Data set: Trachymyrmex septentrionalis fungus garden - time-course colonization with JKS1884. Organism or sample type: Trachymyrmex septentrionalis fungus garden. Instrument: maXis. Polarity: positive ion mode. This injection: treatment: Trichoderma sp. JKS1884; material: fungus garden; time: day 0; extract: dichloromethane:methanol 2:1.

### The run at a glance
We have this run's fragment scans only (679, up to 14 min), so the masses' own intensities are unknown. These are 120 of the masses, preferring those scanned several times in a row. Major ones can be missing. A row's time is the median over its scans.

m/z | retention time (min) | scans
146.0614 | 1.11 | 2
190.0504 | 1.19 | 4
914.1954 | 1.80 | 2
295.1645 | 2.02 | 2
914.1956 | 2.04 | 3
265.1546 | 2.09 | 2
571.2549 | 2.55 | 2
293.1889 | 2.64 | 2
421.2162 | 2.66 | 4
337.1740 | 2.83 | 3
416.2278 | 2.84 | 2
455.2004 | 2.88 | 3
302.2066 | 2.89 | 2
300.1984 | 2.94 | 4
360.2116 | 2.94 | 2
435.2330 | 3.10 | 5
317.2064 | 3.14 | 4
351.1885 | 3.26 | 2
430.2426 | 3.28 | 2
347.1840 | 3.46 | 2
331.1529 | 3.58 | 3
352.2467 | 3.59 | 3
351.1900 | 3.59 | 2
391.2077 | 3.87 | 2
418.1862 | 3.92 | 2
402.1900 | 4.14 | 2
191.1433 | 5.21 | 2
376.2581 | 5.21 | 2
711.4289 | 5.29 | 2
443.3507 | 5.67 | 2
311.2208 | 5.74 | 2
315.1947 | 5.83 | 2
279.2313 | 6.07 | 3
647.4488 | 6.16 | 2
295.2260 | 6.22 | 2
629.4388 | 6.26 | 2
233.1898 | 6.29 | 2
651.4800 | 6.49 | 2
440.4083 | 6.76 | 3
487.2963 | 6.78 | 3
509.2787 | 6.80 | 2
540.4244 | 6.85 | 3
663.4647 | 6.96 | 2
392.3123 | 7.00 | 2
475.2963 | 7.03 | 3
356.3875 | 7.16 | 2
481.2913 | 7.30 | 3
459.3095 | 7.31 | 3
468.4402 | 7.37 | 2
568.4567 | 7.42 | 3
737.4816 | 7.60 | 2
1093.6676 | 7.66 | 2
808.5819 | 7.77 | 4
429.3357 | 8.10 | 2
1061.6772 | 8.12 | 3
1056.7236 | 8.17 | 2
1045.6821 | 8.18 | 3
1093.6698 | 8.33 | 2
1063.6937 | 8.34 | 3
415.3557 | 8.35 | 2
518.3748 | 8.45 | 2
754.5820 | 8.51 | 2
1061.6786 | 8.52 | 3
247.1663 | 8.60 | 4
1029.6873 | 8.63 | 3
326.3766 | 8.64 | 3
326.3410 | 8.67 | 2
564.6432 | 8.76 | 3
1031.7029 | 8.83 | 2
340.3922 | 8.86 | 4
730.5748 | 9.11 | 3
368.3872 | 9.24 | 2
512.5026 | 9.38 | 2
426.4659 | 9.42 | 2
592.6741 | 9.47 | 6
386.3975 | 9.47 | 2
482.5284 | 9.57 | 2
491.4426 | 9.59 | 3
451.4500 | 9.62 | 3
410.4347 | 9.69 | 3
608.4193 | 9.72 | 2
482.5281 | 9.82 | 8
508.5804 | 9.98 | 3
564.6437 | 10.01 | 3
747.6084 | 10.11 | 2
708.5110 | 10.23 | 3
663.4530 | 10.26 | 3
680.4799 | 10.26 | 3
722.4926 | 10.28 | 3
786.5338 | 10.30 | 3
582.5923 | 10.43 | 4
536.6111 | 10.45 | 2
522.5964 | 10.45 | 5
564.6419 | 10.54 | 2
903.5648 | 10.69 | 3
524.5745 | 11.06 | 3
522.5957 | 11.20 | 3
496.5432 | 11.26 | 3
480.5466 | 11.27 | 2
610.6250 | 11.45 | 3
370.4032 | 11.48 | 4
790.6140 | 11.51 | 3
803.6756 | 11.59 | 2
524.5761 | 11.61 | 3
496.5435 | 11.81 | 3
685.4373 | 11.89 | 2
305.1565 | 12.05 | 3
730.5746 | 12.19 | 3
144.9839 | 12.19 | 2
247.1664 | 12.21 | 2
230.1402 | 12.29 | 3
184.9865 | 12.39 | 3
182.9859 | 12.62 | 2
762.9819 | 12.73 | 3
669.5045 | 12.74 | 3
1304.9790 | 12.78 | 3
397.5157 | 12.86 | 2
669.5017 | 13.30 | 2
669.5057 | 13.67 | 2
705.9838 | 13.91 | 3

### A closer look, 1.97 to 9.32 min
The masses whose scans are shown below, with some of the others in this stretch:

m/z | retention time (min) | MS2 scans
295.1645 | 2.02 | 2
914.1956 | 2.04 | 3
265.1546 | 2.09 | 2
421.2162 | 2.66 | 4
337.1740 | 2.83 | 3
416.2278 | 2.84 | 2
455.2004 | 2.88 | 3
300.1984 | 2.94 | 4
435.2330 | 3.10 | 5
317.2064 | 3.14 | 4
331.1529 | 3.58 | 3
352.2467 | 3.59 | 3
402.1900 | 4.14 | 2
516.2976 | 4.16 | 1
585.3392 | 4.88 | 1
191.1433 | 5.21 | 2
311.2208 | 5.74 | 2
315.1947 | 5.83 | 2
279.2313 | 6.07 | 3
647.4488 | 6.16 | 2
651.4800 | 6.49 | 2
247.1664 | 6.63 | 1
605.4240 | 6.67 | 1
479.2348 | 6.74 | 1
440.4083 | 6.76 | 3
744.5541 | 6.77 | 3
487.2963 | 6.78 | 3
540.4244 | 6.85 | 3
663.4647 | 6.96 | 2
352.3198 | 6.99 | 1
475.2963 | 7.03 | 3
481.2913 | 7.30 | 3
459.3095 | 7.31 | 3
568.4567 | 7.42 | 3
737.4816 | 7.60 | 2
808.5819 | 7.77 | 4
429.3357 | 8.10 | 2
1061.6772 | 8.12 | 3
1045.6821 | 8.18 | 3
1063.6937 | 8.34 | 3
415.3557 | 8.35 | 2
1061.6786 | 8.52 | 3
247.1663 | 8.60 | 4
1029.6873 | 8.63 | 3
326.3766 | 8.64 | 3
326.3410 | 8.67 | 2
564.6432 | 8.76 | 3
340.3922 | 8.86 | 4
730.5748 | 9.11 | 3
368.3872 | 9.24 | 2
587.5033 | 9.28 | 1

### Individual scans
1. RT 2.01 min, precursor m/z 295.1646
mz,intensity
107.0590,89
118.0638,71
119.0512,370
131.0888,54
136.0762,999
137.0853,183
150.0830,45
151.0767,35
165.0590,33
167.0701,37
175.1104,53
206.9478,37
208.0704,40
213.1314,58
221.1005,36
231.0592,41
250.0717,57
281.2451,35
Ion C15H23N2O4+, likely [M+H]+ of C15H22N2O4; structure open.
Annotated peaks:
  136.0762: C8H10NO+
  137.0853: C8H11NO+•
Structure candidates for C15H22N2O4 [M+H]+, most likely first:
  H-Tyr-Leu-OH, CC(C)CC(NC(=O)C(N)Cc1ccc(O)cc1)C(=O)O, p=0.13
  CCCCC(NC(=O)C(N)Cc1ccc(O)cc1)C(=O)O, p=0.04
  H-Leu-Tyr-OH, CC(C)CC(N)C(=O)NC(Cc1ccc(O)cc1)C(=O)O, p=0.03
  none of these, p=0.80

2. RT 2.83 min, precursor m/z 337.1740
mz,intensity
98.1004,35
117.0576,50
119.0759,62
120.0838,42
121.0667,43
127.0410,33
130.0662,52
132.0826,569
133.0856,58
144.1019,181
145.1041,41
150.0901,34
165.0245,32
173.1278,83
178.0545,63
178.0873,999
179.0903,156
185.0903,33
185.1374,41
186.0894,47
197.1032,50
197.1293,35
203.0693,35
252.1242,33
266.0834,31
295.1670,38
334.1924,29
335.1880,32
Ion C17H25N2O5+, likely [M+H]+ of C17H24N2O5; structure open. Likely class: Carboxylic acids and derivatives.
Annotated peaks:
  130.0662: C9H8N+
  132.0826: C9H10N+
  144.1019: C7H14NO2+
  178.0873: C10H12NO2+
Structure candidates for C17H24N2O5 [M+H]+, most likely first:
  CC(C)CC(NC(=O)C(Cc1ccccc1)NCC(=O)O)C(=O)O, p=0.49
  CC(C)CC(NC(=O)CNC(Cc1ccccc1)C(=O)O)C(=O)O (in silico), p=0.05
  none of these, p=0.46

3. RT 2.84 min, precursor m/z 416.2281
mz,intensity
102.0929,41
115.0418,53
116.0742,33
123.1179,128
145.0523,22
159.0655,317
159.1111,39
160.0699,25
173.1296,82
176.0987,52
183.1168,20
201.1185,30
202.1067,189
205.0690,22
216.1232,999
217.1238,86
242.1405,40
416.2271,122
Ion C20H34NO8+, likely [M+H]+ of C20H33NO8; structure open.
Annotated peaks:
  102.0929: C5H12NO+
  123.1179: C9H15+
  159.0655: C7H11O4+
  216.1232: C10H18NO4+
  242.1405: C12H20NO4+
  416.2271: precursor
Structure candidates for C20H33NO8 [M+H]+, most likely first:
  COC(=O)CCC(=O)OCCN1C(C)(C)CC(OC(=O)CCC(=O)O)CC1(C)C (in silico), p=0.17
  none of these, p=0.83

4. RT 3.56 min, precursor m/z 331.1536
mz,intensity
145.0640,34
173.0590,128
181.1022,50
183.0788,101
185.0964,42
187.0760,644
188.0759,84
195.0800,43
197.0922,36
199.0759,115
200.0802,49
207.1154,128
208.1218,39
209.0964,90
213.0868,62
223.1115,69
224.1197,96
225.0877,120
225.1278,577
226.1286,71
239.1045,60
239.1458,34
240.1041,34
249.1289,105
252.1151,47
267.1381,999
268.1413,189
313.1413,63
Ion C19H23O5+, likely [M+H]+ of C19H22O5; structure open.
Annotated peaks:
  181.1022: C14H13+
  185.0964: C13H13O+
  187.0760: C12H11O2+
  199.0759: C13H11O2+
  209.0964: C15H13O+
  223.1115: C16H15O+
  225.1278: C16H17O+
  249.1289: C18H17O+
  267.1381: C18H19O2+

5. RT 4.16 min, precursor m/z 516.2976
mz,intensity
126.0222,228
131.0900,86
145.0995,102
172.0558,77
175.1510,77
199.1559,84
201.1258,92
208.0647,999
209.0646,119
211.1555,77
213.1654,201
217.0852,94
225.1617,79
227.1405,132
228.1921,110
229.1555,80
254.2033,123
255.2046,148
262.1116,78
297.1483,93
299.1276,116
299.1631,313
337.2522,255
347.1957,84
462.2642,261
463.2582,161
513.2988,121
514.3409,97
[M+H]+ of C26H45NO7S; a weak lead is Taurocholic acid, CC(CCC(=O)NCCS(=O)(=O)O)C1CCC2C3C(O)CC4CC(O)CCC4(C)C3CC(O)C12C or something close to it. Likely class: Steroids and steroid derivatives.
Annotated peaks:
  126.0222: C2H8NO3S+
  131.0900: C7H15S+
  208.0647: C7H14NO4S+
  209.0646: C11H13O2S+
  213.1654: C16H21+
  254.2033: C19H26+•
  262.1116: C11H20NO4S+
  337.2522: C24H33O+

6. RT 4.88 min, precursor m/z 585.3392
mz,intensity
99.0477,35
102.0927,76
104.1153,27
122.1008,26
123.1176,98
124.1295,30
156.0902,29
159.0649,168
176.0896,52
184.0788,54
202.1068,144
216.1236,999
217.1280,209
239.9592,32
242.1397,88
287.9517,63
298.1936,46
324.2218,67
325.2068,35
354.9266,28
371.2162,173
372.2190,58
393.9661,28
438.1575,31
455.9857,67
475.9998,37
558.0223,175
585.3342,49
Fragments with one fitting formula: 123.1176 C9H15+, 102.0927 C5H12NO+.

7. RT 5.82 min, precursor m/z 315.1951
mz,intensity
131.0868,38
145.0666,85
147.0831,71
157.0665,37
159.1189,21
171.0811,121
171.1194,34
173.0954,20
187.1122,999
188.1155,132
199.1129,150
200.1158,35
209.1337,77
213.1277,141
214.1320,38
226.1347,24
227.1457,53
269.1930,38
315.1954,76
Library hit: 1,4a-dimethyl-9-oxo-7-propan-2-yl-3,4,10,10a-tetrahydro-2H-phenanthrene-1-carboxylic acid; C20H26O3; [M+H]+; C12CC(=O)c3cc(C(C)C)ccc3C1(C)CCCC2(C)C(=O)O. Class: Prenol lipids.
Annotated peaks:
  131.0868: C10H11+
  145.0666: C10H9O+
  157.0665: C11H9O+
  171.0811: C12H11O+
  187.1122: C13H15O+
  199.1129: C14H15O+
  209.1337: C16H17+
  213.1277: C15H17O+
  227.1457: C16H19O+
  269.1930: C19H25O+
  315.1954: precursor

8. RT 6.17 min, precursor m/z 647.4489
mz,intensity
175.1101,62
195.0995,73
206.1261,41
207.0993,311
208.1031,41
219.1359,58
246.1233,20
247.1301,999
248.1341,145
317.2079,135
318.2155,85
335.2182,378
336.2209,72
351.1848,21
The ion is C36H64NaO8+.
Annotated peaks:
  175.1101: C10H16NaO+
  195.0995: C9H16NaO3+
  207.0993: C10H16NaO3+
  219.1359: C12H20NaO2+
  247.1301: C13H20NaO3+

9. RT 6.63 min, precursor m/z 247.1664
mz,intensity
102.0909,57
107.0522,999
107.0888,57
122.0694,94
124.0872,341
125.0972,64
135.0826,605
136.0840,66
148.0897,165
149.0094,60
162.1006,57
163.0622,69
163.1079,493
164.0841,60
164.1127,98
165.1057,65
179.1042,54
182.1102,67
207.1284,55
Fragments with one fitting formula: 163.1079 C6H15N2O3+, 125.0972 C8H13O+, 124.0872 C6H10N3+.

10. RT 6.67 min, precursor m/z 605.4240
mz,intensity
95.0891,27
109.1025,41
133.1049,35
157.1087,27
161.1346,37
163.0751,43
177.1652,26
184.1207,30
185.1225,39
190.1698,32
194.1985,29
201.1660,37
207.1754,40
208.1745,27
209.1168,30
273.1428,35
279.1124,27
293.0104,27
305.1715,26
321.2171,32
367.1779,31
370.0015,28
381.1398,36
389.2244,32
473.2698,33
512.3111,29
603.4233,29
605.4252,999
Ion formula probably C30H62NaO10+. Another ion of the same compound would help confirm this.

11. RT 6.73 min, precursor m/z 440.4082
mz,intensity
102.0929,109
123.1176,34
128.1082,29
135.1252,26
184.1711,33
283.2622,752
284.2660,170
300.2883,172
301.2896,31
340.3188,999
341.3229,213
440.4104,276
Ion formula probably C27H54NO3+. This scan alone may not settle the call.

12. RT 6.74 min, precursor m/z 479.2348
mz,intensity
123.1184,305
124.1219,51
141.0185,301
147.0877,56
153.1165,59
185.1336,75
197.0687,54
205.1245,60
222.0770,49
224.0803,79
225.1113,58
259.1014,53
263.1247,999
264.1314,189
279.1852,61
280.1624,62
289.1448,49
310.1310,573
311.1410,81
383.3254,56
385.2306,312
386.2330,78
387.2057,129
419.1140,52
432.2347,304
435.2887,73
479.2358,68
Ion C22H36N2NaO8+, likely [M+Na]+ of C22H36N2O8; structure open.
Annotated peaks:
  123.1184: C9H15+
  141.0185: C6H5O4+
  185.1336: C14H17+
  197.0687: C10H10N2NaO+
  205.1245: C13H17O2+
  222.0770: C11H12NO4+
  225.1113: C10H18NaO4+
  263.1247: C10H19N2O6+
  289.1448: C17H21O4+
  310.1310: C15H20NO6+
  479.2358: precursor

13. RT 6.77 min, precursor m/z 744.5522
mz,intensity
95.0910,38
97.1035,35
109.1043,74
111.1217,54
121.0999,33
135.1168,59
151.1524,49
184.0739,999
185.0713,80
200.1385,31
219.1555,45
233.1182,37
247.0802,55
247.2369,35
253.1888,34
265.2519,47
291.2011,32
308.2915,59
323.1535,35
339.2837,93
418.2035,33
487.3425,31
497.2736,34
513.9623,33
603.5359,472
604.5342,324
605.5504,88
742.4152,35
The ion is C41H79NO8P+.
Annotated peaks:
  135.1168: C10H15+
  184.0739: C5H15NO4P+
  603.5359: C39H71O4+
  604.5342: C38H70NO4+
  605.5504: C39H73O4+

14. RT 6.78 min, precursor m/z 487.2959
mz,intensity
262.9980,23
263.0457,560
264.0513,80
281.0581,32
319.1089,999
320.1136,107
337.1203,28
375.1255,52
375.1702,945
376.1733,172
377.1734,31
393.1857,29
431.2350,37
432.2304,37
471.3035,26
Ion formula probably C29H44O4P+. This scan alone may not settle the call.

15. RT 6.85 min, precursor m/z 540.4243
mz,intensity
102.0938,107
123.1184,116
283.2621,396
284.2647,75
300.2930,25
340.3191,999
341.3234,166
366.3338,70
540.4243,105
Ion formula probably C31H58NO6+. This scan alone may not settle the call.

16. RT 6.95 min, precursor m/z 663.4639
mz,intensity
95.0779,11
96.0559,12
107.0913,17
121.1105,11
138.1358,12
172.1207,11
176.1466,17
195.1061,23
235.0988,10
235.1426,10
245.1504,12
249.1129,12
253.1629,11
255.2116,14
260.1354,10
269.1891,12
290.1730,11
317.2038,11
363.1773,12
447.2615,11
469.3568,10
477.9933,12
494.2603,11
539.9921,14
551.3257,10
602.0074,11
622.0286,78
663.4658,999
Ion formula probably C33H68NaO11+. Another ion of the same compound would help confirm this.

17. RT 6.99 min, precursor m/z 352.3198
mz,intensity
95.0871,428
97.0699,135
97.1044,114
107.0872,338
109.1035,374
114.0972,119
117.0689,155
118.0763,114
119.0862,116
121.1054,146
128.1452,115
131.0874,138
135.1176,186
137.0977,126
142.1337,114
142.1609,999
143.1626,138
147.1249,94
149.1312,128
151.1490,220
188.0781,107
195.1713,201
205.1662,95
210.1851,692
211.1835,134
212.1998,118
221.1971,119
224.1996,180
The ion is C22H42NO2+. This scan alone may not settle the call. Much of the strong signal is not assigned to this ion.

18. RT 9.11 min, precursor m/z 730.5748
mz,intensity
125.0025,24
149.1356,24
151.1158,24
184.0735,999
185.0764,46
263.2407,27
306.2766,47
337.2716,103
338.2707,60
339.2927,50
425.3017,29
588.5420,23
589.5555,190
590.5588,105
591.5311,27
The ion is C41H81NO7P+. Likely class: Glycerophospholipids.
Annotated peaks:
  184.0735: C5H15NO4P+
  338.2707: C20H36NO3+
  339.2927: C21H39O3+
  589.5555: C39H73O3+

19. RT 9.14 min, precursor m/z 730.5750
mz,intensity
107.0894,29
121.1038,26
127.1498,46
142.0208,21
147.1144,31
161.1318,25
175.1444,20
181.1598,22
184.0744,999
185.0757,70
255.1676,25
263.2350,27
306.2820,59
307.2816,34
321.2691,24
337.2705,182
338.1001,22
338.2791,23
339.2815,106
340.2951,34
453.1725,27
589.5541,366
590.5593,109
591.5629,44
The ion is C41H81NO7P+. Likely class: Glycerophospholipids.
Annotated peaks:
  127.1498: C9H19+
  184.0744: C5H15NO4P+
  306.2820: C20H36NO+

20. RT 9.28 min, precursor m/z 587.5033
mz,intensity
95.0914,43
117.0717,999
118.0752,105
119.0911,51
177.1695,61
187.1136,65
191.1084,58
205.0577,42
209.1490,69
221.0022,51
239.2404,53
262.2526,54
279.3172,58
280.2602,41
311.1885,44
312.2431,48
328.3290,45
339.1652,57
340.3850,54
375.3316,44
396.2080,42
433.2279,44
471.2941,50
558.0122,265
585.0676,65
Ion formula probably C38H67O4+. This scan alone may not settle the call. Much of the strong signal is not assigned to this ion.

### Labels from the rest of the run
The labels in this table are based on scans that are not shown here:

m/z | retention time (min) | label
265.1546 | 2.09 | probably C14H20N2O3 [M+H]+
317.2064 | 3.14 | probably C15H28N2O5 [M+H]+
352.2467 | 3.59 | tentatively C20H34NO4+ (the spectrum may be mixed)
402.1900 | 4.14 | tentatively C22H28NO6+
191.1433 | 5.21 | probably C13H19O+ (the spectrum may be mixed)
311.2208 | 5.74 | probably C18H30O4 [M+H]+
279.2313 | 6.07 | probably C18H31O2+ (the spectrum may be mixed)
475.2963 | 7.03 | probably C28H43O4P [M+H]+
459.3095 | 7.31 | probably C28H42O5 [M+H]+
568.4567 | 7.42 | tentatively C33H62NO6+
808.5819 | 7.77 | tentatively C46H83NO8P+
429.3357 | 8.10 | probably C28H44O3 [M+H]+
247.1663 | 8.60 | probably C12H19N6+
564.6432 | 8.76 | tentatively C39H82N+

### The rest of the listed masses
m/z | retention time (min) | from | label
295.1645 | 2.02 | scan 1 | probably C15H22N2O4 [M+H]+
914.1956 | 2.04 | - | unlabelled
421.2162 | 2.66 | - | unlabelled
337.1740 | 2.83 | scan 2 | probably C17H24N2O5 [M+H]+
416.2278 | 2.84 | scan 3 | probably C20H33NO8 [M+H]+
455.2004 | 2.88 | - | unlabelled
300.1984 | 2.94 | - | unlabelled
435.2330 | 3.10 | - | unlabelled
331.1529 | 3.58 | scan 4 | probably C19H22O5 [M+H]+
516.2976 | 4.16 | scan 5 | tentatively Taurocholic acid or an isomer, C26H45NO7S [M+H]+
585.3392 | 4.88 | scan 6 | unlabelled
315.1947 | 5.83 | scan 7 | putatively 1,4a-dimethyl-9-oxo-7-propan-2-yl-3,4,10,10a-tetrahydro-2H-phenanthrene-1-carboxylic acid, C20H26O3 [M+H]+
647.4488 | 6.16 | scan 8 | C36H64NaO8+
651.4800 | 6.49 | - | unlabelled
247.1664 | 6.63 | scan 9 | unlabelled
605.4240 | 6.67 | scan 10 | tentatively C30H62NaO10+
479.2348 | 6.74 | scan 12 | probably C22H36N2O8 [M+Na]+
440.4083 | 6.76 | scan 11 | tentatively C27H54NO3+
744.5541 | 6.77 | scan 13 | C41H79NO8P+
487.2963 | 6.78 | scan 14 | tentatively C29H44O4P+
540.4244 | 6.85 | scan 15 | tentatively C31H58NO6+
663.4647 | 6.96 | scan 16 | tentatively C33H68NaO11+
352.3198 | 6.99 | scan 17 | probably C22H42NO2+ (the spectrum may be mixed)
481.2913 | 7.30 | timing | probably [M+Na]+ of the molecule that gives 459.3095 (C28H42O5)
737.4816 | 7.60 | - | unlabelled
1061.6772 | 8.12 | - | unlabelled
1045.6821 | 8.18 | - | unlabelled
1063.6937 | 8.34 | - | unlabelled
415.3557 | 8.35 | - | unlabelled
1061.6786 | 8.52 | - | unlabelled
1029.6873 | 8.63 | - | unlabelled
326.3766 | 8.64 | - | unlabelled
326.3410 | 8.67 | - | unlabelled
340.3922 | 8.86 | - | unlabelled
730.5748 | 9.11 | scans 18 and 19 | C41H81NO7P+
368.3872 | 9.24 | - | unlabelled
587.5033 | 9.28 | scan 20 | tentatively C38H67O4+ (the spectrum may be mixed)

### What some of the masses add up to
- At 7.31 min, 2 masses probably come from one molecule, C28H42O5: 459.3095 [M+H]+ and 481.2913 [M+Na]+.